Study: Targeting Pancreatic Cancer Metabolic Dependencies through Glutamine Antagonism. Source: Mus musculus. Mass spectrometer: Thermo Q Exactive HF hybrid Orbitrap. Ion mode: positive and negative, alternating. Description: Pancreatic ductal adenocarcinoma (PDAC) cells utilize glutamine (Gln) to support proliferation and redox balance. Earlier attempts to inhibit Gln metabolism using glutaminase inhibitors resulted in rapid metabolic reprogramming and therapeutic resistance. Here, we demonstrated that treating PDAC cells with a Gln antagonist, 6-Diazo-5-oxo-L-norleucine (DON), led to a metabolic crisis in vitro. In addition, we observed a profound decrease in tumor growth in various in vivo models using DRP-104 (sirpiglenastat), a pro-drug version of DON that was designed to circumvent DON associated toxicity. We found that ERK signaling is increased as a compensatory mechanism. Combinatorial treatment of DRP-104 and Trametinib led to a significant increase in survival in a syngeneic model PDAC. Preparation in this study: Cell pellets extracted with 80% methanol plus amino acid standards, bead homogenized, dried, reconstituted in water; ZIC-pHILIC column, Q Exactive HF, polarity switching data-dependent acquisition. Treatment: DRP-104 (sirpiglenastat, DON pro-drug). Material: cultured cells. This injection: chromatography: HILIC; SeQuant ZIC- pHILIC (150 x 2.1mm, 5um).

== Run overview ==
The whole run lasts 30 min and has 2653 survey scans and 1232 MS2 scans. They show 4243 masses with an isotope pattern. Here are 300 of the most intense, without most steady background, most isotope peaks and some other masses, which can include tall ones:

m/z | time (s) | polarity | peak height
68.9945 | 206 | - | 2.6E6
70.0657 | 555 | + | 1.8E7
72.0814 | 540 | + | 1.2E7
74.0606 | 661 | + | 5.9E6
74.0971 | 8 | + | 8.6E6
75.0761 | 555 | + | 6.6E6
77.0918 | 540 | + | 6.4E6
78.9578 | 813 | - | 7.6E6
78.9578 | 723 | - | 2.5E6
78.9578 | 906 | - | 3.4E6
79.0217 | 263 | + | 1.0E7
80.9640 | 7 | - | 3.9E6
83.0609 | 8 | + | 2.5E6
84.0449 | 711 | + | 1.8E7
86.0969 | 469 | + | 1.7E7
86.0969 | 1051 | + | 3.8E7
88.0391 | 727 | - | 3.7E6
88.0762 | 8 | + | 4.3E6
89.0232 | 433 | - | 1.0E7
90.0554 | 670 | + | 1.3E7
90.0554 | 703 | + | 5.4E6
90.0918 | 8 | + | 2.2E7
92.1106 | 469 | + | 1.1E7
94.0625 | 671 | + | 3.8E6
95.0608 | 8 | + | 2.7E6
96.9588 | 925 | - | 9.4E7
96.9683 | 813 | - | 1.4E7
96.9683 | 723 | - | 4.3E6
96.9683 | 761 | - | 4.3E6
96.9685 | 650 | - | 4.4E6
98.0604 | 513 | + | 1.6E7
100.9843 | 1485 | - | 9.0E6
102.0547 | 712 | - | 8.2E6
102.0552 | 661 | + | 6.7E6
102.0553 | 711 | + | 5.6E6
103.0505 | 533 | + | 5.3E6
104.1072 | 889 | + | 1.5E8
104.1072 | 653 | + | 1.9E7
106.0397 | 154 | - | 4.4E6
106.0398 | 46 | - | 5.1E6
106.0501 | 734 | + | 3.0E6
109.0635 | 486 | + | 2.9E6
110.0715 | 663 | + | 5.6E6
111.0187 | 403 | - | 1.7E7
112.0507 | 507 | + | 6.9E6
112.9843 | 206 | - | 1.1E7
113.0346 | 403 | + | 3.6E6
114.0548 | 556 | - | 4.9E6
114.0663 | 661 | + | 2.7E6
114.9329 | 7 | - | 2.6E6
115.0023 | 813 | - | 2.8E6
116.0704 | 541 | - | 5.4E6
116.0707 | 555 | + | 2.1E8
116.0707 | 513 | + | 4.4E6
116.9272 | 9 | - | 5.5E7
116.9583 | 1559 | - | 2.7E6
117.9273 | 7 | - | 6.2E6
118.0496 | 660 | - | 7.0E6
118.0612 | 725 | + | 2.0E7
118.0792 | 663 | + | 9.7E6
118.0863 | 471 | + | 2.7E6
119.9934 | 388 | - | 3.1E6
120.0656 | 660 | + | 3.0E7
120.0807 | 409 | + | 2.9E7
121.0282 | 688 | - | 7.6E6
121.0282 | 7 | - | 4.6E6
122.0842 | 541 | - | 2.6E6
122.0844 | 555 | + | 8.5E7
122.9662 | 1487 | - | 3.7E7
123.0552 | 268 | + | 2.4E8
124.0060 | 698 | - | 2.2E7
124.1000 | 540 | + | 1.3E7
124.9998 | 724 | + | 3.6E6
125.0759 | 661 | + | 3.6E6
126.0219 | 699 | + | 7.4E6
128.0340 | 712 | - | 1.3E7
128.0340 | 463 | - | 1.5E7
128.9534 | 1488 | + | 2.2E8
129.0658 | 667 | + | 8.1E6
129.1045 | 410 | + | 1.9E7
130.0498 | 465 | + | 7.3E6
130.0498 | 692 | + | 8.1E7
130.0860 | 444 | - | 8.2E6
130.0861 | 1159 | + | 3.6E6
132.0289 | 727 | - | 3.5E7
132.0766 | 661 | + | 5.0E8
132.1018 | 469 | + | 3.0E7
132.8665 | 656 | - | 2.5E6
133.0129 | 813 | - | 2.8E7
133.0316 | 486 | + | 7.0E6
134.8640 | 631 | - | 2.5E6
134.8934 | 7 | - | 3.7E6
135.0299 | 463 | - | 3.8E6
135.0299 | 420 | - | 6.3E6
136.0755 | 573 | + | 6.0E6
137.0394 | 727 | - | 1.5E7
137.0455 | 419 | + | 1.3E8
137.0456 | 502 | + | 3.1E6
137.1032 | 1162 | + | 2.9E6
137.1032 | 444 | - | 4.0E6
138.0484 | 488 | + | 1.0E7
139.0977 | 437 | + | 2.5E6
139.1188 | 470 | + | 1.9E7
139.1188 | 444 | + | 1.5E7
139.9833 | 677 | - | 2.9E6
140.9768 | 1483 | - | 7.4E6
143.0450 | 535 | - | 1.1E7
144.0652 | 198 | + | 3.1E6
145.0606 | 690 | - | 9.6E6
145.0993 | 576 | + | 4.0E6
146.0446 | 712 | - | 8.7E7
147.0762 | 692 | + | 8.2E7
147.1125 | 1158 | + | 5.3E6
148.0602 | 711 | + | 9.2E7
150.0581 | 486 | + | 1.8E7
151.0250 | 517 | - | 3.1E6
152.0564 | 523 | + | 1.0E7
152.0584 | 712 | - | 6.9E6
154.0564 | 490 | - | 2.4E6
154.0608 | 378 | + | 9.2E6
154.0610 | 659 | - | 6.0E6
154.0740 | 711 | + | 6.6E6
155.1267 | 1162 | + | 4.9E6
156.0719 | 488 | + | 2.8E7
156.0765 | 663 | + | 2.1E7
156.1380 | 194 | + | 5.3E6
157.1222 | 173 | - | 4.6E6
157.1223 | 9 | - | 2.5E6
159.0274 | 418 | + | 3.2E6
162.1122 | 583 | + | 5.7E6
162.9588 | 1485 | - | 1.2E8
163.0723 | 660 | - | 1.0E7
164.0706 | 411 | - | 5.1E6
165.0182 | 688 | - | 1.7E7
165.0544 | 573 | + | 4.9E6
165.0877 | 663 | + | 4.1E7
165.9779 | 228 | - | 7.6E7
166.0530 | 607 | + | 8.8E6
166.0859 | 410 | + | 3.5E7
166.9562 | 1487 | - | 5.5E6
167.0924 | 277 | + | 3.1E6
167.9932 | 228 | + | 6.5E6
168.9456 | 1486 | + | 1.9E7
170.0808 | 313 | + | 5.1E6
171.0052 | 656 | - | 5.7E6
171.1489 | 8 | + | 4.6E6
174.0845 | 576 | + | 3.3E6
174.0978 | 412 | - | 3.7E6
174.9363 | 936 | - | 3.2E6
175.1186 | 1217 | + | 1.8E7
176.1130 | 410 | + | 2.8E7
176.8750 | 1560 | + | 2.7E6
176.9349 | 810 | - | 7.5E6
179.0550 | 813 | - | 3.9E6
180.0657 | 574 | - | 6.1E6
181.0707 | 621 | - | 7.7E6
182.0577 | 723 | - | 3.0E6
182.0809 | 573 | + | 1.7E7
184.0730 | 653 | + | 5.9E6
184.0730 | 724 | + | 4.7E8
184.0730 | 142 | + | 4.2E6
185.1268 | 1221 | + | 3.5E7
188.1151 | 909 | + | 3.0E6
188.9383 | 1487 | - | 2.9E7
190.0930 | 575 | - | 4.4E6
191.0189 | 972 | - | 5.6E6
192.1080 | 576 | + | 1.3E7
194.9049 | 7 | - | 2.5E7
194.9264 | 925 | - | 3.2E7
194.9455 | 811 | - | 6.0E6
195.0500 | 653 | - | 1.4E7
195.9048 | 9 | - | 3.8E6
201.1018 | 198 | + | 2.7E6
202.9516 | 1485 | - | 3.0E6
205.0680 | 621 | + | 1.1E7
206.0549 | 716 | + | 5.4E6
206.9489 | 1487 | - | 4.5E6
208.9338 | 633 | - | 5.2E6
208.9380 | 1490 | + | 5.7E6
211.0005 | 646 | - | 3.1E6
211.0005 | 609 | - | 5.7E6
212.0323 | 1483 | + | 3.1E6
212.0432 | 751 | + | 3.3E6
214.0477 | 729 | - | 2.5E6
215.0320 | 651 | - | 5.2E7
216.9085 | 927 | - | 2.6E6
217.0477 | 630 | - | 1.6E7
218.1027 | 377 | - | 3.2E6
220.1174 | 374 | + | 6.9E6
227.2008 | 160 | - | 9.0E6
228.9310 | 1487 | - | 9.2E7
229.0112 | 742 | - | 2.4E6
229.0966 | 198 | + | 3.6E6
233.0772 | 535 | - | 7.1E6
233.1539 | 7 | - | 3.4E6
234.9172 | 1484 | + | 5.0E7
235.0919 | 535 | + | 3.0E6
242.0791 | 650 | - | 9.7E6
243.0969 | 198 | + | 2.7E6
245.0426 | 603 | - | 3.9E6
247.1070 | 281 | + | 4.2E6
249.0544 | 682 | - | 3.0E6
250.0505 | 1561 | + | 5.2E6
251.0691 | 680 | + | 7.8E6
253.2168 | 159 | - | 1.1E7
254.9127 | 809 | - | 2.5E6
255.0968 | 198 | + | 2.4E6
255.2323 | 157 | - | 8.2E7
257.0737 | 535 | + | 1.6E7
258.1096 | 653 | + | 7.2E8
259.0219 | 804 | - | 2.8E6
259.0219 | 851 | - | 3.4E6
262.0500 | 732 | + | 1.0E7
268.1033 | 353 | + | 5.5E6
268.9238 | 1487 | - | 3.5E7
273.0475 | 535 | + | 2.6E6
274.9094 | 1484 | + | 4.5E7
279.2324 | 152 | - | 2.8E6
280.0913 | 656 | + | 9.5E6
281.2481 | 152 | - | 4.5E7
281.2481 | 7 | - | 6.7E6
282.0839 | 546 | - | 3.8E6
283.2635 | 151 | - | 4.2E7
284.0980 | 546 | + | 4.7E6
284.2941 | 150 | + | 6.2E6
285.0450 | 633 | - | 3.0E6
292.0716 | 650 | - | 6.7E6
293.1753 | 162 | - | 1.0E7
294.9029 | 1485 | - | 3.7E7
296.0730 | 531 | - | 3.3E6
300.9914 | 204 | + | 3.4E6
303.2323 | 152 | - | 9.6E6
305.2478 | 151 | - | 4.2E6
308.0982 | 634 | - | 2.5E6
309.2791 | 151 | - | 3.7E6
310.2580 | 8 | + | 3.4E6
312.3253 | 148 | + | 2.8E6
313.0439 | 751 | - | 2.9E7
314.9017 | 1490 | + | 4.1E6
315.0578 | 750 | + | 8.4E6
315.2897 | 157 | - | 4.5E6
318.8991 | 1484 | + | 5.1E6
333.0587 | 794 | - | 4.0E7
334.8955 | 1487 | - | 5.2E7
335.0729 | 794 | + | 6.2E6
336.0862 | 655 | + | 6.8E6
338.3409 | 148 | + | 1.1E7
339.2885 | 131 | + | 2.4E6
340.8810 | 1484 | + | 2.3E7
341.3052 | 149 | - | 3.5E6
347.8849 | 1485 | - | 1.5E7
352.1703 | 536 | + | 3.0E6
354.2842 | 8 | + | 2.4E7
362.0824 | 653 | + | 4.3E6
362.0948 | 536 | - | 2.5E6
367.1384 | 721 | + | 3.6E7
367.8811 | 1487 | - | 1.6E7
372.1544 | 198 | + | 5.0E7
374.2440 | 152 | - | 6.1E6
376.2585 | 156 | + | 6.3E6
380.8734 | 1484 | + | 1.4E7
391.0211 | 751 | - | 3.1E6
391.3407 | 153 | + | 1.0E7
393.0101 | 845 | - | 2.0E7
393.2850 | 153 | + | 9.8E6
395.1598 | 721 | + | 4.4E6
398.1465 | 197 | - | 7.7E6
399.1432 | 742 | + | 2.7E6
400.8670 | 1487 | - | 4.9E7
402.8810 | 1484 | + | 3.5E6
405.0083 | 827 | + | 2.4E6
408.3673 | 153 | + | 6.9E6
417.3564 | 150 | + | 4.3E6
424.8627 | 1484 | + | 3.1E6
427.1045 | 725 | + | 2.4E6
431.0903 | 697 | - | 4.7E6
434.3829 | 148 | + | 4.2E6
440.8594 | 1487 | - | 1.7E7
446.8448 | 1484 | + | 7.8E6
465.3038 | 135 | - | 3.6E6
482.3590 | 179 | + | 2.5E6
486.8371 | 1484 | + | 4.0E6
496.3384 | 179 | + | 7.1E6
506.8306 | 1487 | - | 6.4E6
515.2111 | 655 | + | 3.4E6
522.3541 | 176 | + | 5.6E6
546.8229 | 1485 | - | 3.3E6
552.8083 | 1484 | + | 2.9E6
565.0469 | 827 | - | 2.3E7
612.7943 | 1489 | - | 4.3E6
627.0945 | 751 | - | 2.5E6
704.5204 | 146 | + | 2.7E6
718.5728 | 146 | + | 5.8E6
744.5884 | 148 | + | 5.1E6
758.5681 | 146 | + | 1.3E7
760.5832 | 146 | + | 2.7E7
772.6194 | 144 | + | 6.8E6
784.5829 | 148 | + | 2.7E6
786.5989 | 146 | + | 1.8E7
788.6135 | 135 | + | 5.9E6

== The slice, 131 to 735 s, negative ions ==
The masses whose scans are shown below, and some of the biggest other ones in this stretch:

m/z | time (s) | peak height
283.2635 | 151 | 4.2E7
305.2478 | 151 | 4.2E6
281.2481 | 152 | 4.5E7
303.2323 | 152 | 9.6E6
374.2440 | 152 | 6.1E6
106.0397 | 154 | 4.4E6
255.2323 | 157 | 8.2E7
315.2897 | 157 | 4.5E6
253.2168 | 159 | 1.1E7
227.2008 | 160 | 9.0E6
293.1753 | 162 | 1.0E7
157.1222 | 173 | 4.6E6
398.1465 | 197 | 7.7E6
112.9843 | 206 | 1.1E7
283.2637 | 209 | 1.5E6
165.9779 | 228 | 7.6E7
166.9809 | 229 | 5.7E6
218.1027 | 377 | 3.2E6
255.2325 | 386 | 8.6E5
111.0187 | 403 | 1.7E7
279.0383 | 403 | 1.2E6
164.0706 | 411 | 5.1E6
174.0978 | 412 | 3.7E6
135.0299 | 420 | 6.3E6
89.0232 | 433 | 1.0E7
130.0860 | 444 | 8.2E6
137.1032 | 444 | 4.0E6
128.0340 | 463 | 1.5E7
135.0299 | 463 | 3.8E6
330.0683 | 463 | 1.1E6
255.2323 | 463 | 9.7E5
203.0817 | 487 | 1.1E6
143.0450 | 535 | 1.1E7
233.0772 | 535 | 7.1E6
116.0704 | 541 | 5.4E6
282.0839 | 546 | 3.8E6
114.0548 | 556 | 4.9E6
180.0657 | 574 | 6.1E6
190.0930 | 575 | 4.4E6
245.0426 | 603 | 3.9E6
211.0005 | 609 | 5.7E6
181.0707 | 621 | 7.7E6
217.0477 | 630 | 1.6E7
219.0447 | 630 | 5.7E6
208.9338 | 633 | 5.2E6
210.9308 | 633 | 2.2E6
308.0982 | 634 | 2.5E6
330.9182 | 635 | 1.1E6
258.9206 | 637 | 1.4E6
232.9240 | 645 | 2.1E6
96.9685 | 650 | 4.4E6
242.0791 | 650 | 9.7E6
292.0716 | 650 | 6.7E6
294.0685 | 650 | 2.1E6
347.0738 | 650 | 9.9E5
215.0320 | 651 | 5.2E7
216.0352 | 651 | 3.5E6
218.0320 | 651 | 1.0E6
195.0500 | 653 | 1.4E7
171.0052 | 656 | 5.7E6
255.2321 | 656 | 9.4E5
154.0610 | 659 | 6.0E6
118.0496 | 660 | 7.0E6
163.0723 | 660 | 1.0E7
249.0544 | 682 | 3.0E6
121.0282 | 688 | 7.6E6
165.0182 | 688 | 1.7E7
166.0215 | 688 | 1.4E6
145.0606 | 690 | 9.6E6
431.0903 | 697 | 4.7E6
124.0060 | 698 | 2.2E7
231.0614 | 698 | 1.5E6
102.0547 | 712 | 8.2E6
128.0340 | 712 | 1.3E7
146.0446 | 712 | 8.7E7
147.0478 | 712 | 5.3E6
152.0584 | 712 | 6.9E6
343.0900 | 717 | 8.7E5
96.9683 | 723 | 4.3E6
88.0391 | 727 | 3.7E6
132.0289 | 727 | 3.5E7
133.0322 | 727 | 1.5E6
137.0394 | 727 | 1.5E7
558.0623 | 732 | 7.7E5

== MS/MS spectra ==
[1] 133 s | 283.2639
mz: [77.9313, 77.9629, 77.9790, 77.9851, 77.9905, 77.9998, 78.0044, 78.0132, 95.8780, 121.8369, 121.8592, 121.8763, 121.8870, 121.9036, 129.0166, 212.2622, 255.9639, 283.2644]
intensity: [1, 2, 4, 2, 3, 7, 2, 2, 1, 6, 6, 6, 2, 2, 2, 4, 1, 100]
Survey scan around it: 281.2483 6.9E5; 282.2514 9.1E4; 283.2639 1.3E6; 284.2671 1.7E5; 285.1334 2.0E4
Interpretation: Tentative composition C18H35O2-.

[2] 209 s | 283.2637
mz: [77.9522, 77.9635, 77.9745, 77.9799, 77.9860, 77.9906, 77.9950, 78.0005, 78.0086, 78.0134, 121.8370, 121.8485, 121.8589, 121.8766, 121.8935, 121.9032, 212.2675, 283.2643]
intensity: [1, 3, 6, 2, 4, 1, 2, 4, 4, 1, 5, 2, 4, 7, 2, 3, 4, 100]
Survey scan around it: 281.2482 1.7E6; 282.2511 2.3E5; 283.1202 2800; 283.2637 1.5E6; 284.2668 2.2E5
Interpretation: Tentative composition C18H35O2-.

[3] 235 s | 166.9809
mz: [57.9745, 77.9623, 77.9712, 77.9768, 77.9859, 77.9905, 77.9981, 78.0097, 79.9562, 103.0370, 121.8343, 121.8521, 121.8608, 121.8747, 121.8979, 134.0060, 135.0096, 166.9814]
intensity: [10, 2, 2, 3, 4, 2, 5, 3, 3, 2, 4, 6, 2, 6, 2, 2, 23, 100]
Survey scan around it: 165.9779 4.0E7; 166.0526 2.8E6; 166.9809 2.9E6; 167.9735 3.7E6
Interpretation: Likely inorganic or metal-containing ion. (p = 0.65)

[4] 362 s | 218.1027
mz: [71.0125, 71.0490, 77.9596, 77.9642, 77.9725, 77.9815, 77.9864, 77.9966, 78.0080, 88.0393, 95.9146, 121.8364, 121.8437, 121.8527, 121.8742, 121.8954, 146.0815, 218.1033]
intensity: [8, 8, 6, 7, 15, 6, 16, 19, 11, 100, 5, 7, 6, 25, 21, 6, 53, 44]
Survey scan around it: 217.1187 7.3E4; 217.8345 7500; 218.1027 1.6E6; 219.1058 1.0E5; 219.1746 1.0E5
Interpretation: The ion is C9H16NO5-.

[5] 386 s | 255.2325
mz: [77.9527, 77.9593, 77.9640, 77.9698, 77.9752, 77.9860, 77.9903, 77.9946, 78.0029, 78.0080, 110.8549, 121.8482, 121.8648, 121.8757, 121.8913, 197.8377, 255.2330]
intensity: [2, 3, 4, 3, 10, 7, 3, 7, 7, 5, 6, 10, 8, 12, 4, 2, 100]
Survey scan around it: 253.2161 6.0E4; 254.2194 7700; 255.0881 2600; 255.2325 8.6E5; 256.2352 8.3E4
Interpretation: Tentative composition C16H31O2-.

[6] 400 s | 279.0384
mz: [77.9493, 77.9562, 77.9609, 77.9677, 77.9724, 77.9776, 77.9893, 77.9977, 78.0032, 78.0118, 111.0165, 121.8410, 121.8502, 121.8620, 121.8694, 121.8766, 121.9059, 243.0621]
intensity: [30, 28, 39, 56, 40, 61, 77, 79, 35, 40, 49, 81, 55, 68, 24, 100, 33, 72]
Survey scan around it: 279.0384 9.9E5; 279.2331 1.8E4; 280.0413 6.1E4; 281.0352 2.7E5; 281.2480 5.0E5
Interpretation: Likely inorganic or metal-containing ion. (p = 0.65)

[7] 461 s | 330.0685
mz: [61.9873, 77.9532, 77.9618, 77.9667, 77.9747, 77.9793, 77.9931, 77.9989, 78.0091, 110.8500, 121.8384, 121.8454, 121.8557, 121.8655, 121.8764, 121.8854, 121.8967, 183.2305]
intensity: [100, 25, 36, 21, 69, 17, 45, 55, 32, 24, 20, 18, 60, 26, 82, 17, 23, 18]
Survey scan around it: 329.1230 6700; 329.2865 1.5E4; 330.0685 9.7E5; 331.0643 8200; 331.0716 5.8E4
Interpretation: Likely inorganic or metal-containing ion. (p = 0.65)

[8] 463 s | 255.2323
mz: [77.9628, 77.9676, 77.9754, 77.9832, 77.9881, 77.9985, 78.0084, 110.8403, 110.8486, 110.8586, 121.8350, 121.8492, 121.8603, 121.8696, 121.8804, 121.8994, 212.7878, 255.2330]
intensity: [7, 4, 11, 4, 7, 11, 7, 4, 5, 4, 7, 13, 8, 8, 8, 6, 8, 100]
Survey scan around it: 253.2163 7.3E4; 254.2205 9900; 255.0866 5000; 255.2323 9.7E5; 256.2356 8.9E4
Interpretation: Tentative composition C16H31O2-.

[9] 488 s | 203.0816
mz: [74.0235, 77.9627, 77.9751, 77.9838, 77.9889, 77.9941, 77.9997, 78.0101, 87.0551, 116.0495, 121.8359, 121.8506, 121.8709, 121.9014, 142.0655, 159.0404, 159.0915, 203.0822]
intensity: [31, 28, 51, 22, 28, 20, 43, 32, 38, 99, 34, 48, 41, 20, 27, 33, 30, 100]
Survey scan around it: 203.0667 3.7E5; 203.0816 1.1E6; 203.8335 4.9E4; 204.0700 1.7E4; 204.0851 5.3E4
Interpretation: Tentative composition C11H11N2O2-. A better scan would help confirm this. Some main peaks are unassigned, so the spectrum may be mixed.

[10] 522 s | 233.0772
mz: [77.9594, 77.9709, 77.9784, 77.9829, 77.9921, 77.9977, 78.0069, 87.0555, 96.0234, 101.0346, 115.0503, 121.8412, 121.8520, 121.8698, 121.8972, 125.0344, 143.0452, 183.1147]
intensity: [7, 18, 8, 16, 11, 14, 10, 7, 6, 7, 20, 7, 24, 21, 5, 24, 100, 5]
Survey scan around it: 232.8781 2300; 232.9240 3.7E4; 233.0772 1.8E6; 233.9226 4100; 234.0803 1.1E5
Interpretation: Tentative composition C8H13N2O6-. This spectrum alone may not be enough to confirm it.

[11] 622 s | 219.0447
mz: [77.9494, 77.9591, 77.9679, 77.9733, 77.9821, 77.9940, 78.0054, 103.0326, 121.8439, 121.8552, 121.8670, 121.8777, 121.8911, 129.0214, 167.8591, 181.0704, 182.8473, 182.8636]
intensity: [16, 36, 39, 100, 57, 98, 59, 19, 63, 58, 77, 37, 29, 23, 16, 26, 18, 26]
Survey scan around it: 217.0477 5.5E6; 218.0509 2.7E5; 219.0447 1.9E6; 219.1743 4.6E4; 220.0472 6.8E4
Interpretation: Likely inorganic or metal-containing ion. (p = 0.65)

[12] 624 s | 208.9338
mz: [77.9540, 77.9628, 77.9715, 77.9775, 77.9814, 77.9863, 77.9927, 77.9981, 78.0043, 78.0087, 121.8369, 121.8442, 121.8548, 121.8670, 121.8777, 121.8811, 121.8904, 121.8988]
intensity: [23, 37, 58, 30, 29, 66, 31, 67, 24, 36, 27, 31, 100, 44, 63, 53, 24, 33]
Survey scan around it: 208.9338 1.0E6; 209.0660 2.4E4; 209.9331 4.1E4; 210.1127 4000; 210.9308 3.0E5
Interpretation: Likely inorganic or metal-containing ion. (p = 0.65)

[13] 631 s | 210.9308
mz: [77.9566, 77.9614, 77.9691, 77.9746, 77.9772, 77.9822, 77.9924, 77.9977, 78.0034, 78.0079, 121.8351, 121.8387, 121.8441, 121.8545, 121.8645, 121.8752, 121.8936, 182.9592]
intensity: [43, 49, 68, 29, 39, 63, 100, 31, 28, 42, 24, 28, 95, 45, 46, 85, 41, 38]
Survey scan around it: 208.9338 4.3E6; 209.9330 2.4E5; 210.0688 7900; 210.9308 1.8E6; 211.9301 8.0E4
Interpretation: Likely inorganic or metal-containing ion. (p = 0.65)

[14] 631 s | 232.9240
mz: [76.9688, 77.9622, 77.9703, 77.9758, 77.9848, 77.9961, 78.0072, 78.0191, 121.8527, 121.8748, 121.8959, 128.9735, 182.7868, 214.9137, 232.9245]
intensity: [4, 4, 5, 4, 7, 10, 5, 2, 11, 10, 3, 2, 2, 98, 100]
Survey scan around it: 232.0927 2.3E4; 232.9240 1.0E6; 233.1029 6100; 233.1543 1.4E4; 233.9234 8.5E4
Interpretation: Likely inorganic or metal-containing ion. (p = 0.80)

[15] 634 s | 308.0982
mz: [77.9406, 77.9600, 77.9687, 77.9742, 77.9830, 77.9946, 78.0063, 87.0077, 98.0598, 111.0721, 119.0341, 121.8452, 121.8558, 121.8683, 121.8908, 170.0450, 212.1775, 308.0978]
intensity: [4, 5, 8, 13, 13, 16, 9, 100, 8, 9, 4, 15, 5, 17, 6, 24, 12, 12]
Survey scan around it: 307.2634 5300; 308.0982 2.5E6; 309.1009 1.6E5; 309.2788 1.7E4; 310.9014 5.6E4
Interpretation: The ion is C11H18NO9-.

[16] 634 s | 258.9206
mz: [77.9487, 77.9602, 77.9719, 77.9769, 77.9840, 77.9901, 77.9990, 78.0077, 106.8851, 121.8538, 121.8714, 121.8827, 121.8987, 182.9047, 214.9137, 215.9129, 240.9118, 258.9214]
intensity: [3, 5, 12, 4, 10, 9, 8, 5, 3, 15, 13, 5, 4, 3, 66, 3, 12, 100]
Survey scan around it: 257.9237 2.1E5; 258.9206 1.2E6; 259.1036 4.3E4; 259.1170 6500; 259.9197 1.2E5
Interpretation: Likely inorganic or metal-containing ion. (p = 0.80)

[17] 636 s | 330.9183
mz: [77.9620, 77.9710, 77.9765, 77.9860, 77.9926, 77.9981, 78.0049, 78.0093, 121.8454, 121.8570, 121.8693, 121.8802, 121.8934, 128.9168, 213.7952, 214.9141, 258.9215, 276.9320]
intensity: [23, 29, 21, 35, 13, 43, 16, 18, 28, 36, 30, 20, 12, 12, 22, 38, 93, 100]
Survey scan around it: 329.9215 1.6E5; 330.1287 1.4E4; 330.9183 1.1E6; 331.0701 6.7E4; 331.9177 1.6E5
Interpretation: Likely inorganic or metal-containing ion. (p = 0.65)

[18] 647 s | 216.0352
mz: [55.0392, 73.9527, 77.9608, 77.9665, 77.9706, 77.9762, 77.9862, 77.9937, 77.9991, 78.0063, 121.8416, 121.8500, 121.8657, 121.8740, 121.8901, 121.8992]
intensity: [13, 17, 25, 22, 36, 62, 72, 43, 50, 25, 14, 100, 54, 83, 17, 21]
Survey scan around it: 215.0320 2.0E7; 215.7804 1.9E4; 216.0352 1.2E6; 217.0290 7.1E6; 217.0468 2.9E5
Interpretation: Likely inorganic or metal-containing ion. (p = 0.65)

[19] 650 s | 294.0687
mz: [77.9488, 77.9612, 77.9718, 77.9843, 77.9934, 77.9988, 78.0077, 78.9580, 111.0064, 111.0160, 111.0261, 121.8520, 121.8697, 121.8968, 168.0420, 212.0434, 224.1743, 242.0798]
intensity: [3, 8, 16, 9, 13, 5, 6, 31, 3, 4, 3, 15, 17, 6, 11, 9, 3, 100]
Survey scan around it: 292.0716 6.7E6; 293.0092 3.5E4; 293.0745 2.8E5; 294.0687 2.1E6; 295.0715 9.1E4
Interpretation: Tentative composition C8H20ClNO6P-. The selected precursor is its M+2 isotope peak.

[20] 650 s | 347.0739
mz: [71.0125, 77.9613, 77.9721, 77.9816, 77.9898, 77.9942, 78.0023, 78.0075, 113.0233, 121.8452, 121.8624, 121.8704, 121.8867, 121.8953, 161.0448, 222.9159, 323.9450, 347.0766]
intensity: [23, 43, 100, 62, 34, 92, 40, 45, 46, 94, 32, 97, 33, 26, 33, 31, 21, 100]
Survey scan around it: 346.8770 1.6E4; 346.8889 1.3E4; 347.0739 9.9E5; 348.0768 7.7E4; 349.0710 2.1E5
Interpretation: Likely inorganic or metal-containing ion. (p = 0.65)

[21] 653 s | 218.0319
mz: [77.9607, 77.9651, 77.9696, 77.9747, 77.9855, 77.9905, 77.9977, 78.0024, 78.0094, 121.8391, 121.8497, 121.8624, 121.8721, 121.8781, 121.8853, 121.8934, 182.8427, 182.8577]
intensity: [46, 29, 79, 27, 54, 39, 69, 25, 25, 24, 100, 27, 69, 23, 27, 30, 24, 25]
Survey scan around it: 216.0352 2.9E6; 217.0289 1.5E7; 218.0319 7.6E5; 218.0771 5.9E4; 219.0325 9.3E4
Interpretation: Likely inorganic or metal-containing ion. (p = 0.65)

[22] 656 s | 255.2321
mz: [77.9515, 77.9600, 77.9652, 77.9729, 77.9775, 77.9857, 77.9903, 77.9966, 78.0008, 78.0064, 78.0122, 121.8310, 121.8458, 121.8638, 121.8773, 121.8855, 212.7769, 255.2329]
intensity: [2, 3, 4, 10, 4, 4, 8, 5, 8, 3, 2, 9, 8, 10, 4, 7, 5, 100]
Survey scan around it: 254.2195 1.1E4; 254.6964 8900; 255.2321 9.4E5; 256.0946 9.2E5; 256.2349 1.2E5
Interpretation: Tentative composition C16H31O2-.

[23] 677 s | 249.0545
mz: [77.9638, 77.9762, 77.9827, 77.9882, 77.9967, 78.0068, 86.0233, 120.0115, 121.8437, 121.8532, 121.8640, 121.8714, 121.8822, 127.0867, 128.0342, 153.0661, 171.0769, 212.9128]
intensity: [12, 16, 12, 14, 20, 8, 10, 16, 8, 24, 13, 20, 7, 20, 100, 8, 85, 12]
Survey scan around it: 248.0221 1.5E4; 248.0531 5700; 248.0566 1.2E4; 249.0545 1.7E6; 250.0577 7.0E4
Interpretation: Tentative composition C8H13N2O5S-. A better scan would help confirm this.

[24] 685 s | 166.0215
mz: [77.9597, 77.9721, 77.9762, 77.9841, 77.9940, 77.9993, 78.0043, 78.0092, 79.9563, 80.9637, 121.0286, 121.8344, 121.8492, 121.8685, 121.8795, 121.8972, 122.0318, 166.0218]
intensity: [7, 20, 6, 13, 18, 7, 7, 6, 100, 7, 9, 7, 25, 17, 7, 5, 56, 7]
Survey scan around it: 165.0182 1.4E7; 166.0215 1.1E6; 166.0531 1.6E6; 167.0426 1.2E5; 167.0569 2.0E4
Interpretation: Likely inorganic or metal-containing ion. (p = 0.65) The spectrum may be mixed.

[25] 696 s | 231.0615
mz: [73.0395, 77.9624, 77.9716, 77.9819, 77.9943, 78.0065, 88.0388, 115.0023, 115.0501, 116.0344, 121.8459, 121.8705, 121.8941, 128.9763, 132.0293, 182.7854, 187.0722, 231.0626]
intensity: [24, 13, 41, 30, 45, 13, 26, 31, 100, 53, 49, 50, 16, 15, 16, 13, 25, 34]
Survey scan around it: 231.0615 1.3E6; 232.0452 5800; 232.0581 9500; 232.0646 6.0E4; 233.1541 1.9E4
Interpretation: Mass differences fit CO2 to 187.0722. Formula: undetermined. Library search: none.

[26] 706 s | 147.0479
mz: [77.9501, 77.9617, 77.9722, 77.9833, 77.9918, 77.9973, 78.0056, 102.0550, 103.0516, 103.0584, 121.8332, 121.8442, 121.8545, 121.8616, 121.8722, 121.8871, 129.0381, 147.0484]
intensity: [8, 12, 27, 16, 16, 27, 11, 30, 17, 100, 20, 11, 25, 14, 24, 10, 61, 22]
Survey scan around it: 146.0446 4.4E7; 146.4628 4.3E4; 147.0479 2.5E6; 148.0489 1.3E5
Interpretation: Mass differences fit H2O to 129.0381, CO2 to 103.0584. Formula: undetermined. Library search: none.

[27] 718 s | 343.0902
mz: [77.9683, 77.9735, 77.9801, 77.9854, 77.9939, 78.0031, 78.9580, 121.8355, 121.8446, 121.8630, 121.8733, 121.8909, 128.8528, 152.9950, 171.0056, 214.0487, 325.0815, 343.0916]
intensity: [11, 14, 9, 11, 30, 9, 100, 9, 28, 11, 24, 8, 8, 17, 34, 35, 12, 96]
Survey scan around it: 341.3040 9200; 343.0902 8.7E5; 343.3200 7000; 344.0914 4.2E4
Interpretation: The ion is C10H20N2O9P-. A better scan would help confirm this.

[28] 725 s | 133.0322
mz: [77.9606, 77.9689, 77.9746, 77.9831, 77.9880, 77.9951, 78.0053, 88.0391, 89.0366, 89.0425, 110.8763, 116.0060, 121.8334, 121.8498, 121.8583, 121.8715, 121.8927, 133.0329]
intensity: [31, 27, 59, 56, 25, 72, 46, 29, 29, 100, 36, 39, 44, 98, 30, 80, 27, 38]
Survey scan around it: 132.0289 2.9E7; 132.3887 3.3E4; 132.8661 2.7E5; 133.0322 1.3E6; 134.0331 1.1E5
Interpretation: Mass differences fit NH3 to 116.0060, CO2 to 89.0425. Formula: undetermined. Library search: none.

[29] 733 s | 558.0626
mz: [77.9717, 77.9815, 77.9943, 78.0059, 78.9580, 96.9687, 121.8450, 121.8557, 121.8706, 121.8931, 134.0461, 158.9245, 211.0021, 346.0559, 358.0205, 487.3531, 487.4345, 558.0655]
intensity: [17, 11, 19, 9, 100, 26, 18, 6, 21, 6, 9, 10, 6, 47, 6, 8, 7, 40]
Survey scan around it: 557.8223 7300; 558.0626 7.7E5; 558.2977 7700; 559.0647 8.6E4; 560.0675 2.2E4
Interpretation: The ion is C15H22N5O14P2-.

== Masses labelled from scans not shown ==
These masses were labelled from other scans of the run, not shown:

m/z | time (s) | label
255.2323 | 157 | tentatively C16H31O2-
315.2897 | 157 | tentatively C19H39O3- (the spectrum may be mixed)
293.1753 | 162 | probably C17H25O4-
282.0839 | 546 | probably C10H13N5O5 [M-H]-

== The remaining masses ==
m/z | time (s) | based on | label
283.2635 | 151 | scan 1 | tentatively C18H35O2-
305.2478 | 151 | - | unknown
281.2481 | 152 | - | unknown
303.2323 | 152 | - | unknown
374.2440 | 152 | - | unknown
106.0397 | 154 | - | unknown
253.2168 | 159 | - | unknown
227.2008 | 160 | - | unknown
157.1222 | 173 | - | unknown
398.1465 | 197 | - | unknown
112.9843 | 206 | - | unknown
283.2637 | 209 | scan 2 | tentatively C18H35O2-
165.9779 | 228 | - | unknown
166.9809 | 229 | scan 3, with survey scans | probably an isotope peak of 165.9779
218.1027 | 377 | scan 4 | probably C9H16NO5-
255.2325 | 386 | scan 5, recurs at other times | tentatively C16H31O2- (perhaps background, or a peak's tail)
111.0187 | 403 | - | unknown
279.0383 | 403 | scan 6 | probably an inorganic or metal-containing ion
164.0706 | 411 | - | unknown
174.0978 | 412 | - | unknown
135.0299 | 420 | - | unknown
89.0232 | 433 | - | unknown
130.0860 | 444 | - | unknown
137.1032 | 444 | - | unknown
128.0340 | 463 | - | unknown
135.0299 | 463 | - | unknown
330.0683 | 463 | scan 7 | probably an inorganic or metal-containing ion
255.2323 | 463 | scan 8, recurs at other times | tentatively C16H31O2- (perhaps background, or a peak's tail)
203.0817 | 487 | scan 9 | tentatively C11H11N2O2- (the spectrum may be mixed)
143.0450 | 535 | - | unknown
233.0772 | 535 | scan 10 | tentatively C8H13N2O6-
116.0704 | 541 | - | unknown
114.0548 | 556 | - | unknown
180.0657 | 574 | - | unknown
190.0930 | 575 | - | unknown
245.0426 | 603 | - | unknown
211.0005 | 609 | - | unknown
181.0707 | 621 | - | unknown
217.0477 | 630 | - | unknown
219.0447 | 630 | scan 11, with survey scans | probably an isotope peak of 217.0477
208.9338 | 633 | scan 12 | probably an inorganic or metal-containing ion
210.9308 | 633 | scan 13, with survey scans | probably an isotope peak of 208.9338
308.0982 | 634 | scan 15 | probably C11H18NO9-
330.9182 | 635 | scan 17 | probably an inorganic or metal-containing ion
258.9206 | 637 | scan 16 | probably an inorganic or metal-containing ion
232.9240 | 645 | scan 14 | probably an inorganic or metal-containing ion
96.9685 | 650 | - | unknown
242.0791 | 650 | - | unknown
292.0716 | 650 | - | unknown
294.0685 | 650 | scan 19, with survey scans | probably an isotope peak of 292.0716
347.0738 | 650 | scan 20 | probably an inorganic or metal-containing ion
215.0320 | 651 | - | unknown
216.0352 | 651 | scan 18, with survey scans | probably an isotope peak of 215.0320
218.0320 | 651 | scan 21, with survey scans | probably an isotope peak of 215.0320
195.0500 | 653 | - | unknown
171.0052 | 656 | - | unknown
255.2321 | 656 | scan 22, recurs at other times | tentatively C16H31O2- (perhaps background, or a peak's tail)
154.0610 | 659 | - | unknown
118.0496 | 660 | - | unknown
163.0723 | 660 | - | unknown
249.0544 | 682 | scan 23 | tentatively C8H13N2O5S-
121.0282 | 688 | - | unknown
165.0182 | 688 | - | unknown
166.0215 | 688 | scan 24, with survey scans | probably an isotope peak of 165.0182
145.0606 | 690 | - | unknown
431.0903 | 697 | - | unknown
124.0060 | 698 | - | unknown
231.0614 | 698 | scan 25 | unknown
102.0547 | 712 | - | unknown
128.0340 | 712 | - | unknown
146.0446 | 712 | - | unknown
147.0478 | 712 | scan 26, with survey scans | probably an isotope peak of 146.0446
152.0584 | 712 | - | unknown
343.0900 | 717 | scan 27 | probably C10H20N2O9P-
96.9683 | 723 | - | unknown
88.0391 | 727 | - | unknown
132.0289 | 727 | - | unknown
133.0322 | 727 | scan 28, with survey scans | probably an isotope peak of 132.0289
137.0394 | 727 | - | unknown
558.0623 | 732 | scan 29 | probably C15H22N5O14P2-